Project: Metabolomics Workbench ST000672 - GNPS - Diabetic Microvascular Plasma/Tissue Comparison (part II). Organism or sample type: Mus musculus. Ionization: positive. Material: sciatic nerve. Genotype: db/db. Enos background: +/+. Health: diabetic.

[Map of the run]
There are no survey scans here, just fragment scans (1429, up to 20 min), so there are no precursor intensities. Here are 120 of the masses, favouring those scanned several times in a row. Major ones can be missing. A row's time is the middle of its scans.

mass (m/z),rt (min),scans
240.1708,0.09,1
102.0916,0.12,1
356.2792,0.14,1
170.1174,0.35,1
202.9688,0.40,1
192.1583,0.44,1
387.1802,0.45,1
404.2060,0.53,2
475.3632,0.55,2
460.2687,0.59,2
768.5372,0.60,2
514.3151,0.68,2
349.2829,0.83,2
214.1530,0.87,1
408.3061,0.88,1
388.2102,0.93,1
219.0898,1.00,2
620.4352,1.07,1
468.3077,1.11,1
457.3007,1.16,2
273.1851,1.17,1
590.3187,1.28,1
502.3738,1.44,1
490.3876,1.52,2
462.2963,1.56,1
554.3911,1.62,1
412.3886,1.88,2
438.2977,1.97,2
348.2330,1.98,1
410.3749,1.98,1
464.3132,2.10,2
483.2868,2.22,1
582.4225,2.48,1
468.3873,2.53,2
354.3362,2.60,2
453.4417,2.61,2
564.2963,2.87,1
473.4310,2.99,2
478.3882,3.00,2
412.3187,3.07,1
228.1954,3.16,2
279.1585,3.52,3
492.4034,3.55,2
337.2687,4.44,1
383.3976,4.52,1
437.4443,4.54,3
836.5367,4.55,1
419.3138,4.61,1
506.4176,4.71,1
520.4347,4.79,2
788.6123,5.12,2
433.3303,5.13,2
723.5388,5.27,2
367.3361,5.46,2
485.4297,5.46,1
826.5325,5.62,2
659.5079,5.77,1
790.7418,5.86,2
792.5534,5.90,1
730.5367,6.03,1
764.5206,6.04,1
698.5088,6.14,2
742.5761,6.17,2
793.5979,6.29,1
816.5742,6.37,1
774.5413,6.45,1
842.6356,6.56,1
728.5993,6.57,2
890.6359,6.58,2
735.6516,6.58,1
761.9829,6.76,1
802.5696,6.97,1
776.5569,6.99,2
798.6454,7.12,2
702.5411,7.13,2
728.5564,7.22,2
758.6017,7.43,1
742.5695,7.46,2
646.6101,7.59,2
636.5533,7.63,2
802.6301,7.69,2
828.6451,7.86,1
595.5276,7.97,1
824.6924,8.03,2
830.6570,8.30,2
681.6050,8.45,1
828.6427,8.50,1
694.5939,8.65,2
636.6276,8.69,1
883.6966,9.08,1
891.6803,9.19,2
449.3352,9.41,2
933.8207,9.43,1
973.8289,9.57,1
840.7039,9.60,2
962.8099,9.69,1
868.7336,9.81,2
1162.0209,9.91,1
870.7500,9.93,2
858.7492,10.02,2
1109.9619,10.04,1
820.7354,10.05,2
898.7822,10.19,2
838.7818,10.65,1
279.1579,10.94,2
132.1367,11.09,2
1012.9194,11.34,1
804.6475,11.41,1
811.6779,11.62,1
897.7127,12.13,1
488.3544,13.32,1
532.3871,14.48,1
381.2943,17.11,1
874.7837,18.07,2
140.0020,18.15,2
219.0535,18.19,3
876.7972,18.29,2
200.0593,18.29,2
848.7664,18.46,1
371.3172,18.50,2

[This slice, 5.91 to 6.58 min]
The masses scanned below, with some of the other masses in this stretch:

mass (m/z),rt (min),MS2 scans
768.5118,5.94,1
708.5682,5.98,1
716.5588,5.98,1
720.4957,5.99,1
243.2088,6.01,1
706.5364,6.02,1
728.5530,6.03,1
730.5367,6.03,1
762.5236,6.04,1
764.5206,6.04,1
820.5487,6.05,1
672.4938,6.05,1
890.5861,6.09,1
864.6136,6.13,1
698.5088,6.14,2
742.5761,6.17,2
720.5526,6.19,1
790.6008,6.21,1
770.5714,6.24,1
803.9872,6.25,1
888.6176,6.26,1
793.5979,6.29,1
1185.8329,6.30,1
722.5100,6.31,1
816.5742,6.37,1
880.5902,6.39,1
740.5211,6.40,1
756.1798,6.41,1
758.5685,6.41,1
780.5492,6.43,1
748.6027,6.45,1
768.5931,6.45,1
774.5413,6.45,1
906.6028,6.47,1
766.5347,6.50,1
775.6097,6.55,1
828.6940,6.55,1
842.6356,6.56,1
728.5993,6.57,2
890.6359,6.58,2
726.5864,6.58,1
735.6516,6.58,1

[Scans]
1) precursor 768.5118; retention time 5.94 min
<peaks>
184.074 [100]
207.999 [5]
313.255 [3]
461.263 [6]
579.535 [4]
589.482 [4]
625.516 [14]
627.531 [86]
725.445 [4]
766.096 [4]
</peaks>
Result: C42H75NO9P+; most likely C42H74NO9P as [M+H]+. No structure assigned. (p = 0.74).
Peaks:
  m/z 184.074 C5H15NO4P+
  m/z 579.535 C37H71O4+
  m/z 625.516 C41H69O4+
  m/z 627.531 C41H71O4+

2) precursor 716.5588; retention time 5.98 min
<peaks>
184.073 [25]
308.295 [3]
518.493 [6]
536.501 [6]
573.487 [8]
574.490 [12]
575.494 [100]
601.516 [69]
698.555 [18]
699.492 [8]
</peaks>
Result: C40H79NO7P+; most likely C40H78NO7P as [M+H]+. No structure assigned. (p = 0.76). Likely class: Glycerophospholipids. This scan alone may not settle the call.
Peaks:
  m/z 184.073 C5H15NO4P+
  m/z 518.493 C34H64NO2+
  m/z 536.501 C34H66NO3+
  m/z 573.487 C37H65O4+
  m/z 601.516 C39H69O4+

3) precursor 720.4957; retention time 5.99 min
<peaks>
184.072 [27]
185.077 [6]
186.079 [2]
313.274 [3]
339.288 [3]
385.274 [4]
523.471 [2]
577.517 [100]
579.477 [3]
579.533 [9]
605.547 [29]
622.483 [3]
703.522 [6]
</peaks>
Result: Ion formula probably C41H71NO7P+. (p = 0.87). Likely class: Glycerophospholipids. This scan alone may not settle the call.
Peaks:
  m/z 184.072 C5H15NO4P+
  m/z 577.517 C37H69O4+

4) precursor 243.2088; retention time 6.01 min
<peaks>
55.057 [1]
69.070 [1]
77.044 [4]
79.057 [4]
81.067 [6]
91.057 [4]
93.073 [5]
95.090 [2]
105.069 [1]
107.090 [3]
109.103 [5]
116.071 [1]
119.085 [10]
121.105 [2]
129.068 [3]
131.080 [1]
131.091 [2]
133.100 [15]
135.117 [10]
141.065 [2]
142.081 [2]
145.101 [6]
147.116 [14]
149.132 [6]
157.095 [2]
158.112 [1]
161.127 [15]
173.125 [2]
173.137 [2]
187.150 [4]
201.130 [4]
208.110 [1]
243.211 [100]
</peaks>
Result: Ion formula C18H27+; adduct and structure open. This scan alone may not settle the call.

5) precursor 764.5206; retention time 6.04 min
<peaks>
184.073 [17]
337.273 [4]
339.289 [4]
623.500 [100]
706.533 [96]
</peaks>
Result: Ion formula C43H75NO8P+; adduct and structure open. (p = 0.99). Likely class: Glycerophospholipids.
Peaks:
  m/z 184.073 C5H15NO4P+
  m/z 337.273 C21H37O3+
  m/z 339.289 C21H39O3+

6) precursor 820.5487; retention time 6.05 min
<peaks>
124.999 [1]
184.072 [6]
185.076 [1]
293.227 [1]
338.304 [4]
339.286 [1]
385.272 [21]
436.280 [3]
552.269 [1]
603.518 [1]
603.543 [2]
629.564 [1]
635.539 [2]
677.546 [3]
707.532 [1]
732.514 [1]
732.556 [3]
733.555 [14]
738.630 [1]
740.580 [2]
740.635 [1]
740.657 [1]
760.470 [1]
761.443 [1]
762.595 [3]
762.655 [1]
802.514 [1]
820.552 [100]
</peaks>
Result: Tentatively the lipid PS O-40:7 (C46H78NO9P, [M+H]+). (p = 0.52).
Peaks:
  m/z 184.072 C5H15NO4P+
  m/z 338.304 C21H40NO2+
  m/z 436.280 C21H43NO6P+
  m/z 552.269 C28H43NO8P+
  m/z 629.564 C45H73O+
  m/z 733.555 C44H78O6P+
  m/z 740.580 C46H78NO6+
  m/z 820.552 precursor

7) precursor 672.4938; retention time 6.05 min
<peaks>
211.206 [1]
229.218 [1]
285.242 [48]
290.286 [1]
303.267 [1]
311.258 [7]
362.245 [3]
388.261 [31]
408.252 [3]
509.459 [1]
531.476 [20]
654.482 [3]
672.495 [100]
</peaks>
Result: Tentatively the lipid PE O-32:3 (C37H70NO7P, [M+H]+). (p = 0.66).
Peaks:
  m/z 285.242 C17H33O3+
  m/z 311.258 C19H35O3+
  m/z 362.245 C18H37NO4P+
  m/z 388.261 C20H39NO4P+
  m/z 408.252 C19H39NO6P+
  m/z 531.476 C35H63O3+
  m/z 654.482 C37H69NO6P+
  m/z 672.495 precursor

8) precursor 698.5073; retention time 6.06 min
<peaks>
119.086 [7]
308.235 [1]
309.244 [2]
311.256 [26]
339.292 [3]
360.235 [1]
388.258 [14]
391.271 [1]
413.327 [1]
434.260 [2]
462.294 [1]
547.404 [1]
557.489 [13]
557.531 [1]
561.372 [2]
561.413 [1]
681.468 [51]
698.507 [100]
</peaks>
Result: Ion formula C39H73NO7P+; adduct and structure open. (p = 0.97). Likely class: Glycerophospholipids.
Peaks:
  m/z 119.086 C9H11+
  m/z 311.256 C19H35O3+
  m/z 388.258 C20H39NO4P+
  m/z 557.489 C37H65O3+
  m/z 698.507 precursor

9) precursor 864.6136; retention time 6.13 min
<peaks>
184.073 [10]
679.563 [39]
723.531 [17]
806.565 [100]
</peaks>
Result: Ion formula probably C46H88NO11S+. The selected precursor is its M+2 isotope peak.

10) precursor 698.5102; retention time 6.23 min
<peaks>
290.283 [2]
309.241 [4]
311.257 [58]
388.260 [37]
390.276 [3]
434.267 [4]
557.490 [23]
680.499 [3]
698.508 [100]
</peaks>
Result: Tentatively the lipid PE O-34:4 (C39H72NO7P, [M+H]+). (p = 0.51).
Peaks:
  m/z 309.241 C19H33O3+
  m/z 311.257 C19H35O3+
  m/z 388.260 C20H39NO4P+
  m/z 390.276 C20H41NO4P+
  m/z 434.267 C21H41NO6P+
  m/z 557.490 C37H65O3+
  m/z 680.499 C39H71NO6P+
  m/z 698.508 precursor

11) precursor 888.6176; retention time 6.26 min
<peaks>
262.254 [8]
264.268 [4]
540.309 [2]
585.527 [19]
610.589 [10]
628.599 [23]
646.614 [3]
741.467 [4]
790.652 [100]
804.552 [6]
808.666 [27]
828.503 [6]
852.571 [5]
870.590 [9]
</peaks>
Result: Tentatively the lipid SHexCer 42:3;O2 (C48H89NO11S, [M+H]+). (p = 0.96).
Peaks:
  m/z 262.254 C18H32N+
  m/z 264.268 C18H34N+
  m/z 790.652 C48H88NO7+
  m/z 808.666 C48H90NO8+

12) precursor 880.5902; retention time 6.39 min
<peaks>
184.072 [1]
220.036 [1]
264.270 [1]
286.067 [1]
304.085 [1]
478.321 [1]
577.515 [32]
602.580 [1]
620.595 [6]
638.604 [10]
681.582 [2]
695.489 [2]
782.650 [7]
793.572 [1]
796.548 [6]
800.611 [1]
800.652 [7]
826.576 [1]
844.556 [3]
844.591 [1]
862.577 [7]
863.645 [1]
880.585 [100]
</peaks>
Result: C45H87NO13P+; most likely C45H86NO13P as [M+H]+. No structure assigned. (p = 0.82). Likely class: Glycerophospholipids. This scan alone may not settle the call.
Possible structures for C45H86NO13P [M+H]+ (probability):
  CCCCCCCCC=CCCCCCCCC(=O)OC(COC(=O)CCCCCCCCCCCCCCC)COP(=O)(O)OCCNCC1(O)OCC(O)C(O)C1O: 33%
  other: 67%
Peaks:
  m/z 577.515 C37H69O4+
  m/z 620.595 C40H78NO3+
  m/z 796.548 C44H79NO9P+
  m/z 862.577 C45H85NO12P+
  m/z 880.585 precursor

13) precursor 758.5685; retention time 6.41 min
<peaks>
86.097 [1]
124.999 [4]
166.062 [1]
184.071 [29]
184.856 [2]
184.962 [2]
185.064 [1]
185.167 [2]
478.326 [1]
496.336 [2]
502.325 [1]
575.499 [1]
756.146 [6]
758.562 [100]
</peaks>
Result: [M+H]+ of PC 34:2, C42H80NO8P (rule-based lipid annotation). Only the total of carbons and double bonds is known.
Peaks:
  m/z 86.097 C5H12N+
  m/z 124.999 C2H6O4P+
  m/z 496.336 C24H51NO7P+
  m/z 758.562 precursor

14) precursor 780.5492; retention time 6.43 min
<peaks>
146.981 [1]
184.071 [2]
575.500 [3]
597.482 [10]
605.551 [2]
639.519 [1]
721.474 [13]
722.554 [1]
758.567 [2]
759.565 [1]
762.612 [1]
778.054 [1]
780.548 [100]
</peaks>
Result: Comes out with scan 13, and the two masses fit one molecule, C42H80NO8P, as [M+H]+ there and [M+Na]+ here. Likely the lipid PC 34:2 (C42H80NO8P, [M+Na]+). Another ion of the same compound would help confirm this. (p = 0.80).
Peaks:
  m/z 146.981 C2H5NaO4P+
  m/z 721.474 C39H71NaO8P+
  m/z 780.548 precursor

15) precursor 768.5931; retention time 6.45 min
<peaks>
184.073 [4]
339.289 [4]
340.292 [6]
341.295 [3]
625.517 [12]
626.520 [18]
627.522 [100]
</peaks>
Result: Ion formula probably C44H83NO7P+. This scan alone may not settle the call. (p = 0.68).
Peaks:
  m/z 184.073 C5H15NO4P+
  m/z 339.289 C21H39O3+

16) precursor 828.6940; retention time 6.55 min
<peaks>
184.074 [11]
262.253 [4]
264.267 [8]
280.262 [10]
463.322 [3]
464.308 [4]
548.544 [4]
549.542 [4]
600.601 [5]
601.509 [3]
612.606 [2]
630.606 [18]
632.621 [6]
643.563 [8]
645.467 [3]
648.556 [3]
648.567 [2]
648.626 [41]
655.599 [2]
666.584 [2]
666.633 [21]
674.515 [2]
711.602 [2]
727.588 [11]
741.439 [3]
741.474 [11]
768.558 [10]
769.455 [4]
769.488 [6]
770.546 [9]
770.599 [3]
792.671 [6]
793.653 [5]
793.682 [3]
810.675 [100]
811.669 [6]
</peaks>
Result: Ion formula C48H94NO9+; adduct and structure open. This scan alone may not settle the call.

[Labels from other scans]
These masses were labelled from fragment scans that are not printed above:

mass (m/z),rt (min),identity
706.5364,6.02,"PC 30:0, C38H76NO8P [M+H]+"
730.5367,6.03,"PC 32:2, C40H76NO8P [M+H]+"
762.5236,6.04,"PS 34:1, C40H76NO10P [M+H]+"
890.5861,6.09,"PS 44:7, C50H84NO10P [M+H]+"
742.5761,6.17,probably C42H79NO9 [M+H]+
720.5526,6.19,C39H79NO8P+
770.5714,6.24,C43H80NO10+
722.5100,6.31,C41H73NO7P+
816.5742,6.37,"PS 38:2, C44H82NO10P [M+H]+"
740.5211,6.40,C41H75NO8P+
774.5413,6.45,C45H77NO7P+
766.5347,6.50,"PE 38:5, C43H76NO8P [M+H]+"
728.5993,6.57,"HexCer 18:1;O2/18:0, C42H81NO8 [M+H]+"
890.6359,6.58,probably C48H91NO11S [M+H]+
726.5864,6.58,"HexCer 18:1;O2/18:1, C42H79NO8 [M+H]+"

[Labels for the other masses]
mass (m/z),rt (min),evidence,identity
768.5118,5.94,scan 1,probably C42H74NO9P [M+H]+
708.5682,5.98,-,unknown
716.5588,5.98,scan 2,probably C40H78NO7P [M+H]+
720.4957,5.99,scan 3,tentatively C41H71NO7P+
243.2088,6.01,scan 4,probably C18H27+
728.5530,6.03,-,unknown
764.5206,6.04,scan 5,C43H75NO8P+
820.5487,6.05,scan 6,"tentatively PS O-40:7, C46H78NO9P [M+H]+"
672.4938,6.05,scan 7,"tentatively PE O-32:3, C37H70NO7P [M+H]+"
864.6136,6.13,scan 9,perhaps an isotope peak of C46H88NO11S+
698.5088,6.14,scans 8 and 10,"tentatively PE O-34:4, C39H72NO7P [M+H]+"
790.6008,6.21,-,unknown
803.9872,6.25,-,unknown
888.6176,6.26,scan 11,"tentatively SHexCer 42:3;O2, C48H89NO11S [M+H]+"
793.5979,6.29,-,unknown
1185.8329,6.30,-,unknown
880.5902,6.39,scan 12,probably C45H86NO13P [M+H]+
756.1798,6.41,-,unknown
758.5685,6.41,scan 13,"PC 34:2, C42H80NO8P [M+H]+"
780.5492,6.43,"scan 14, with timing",probably [M+Na]+ of the molecule that gives 758.5685 (PC 34:2)
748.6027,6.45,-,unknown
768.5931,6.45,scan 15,tentatively C44H83NO7P+
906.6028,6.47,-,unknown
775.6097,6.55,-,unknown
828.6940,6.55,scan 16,probably C48H94NO9+
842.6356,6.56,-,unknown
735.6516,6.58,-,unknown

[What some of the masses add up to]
- At 6.41 min, 2 masses probably come from one molecule, PC 34:2 (C42H80NO8P): 758.5685 [M+H]+ and 780.5492 [M+Na]+.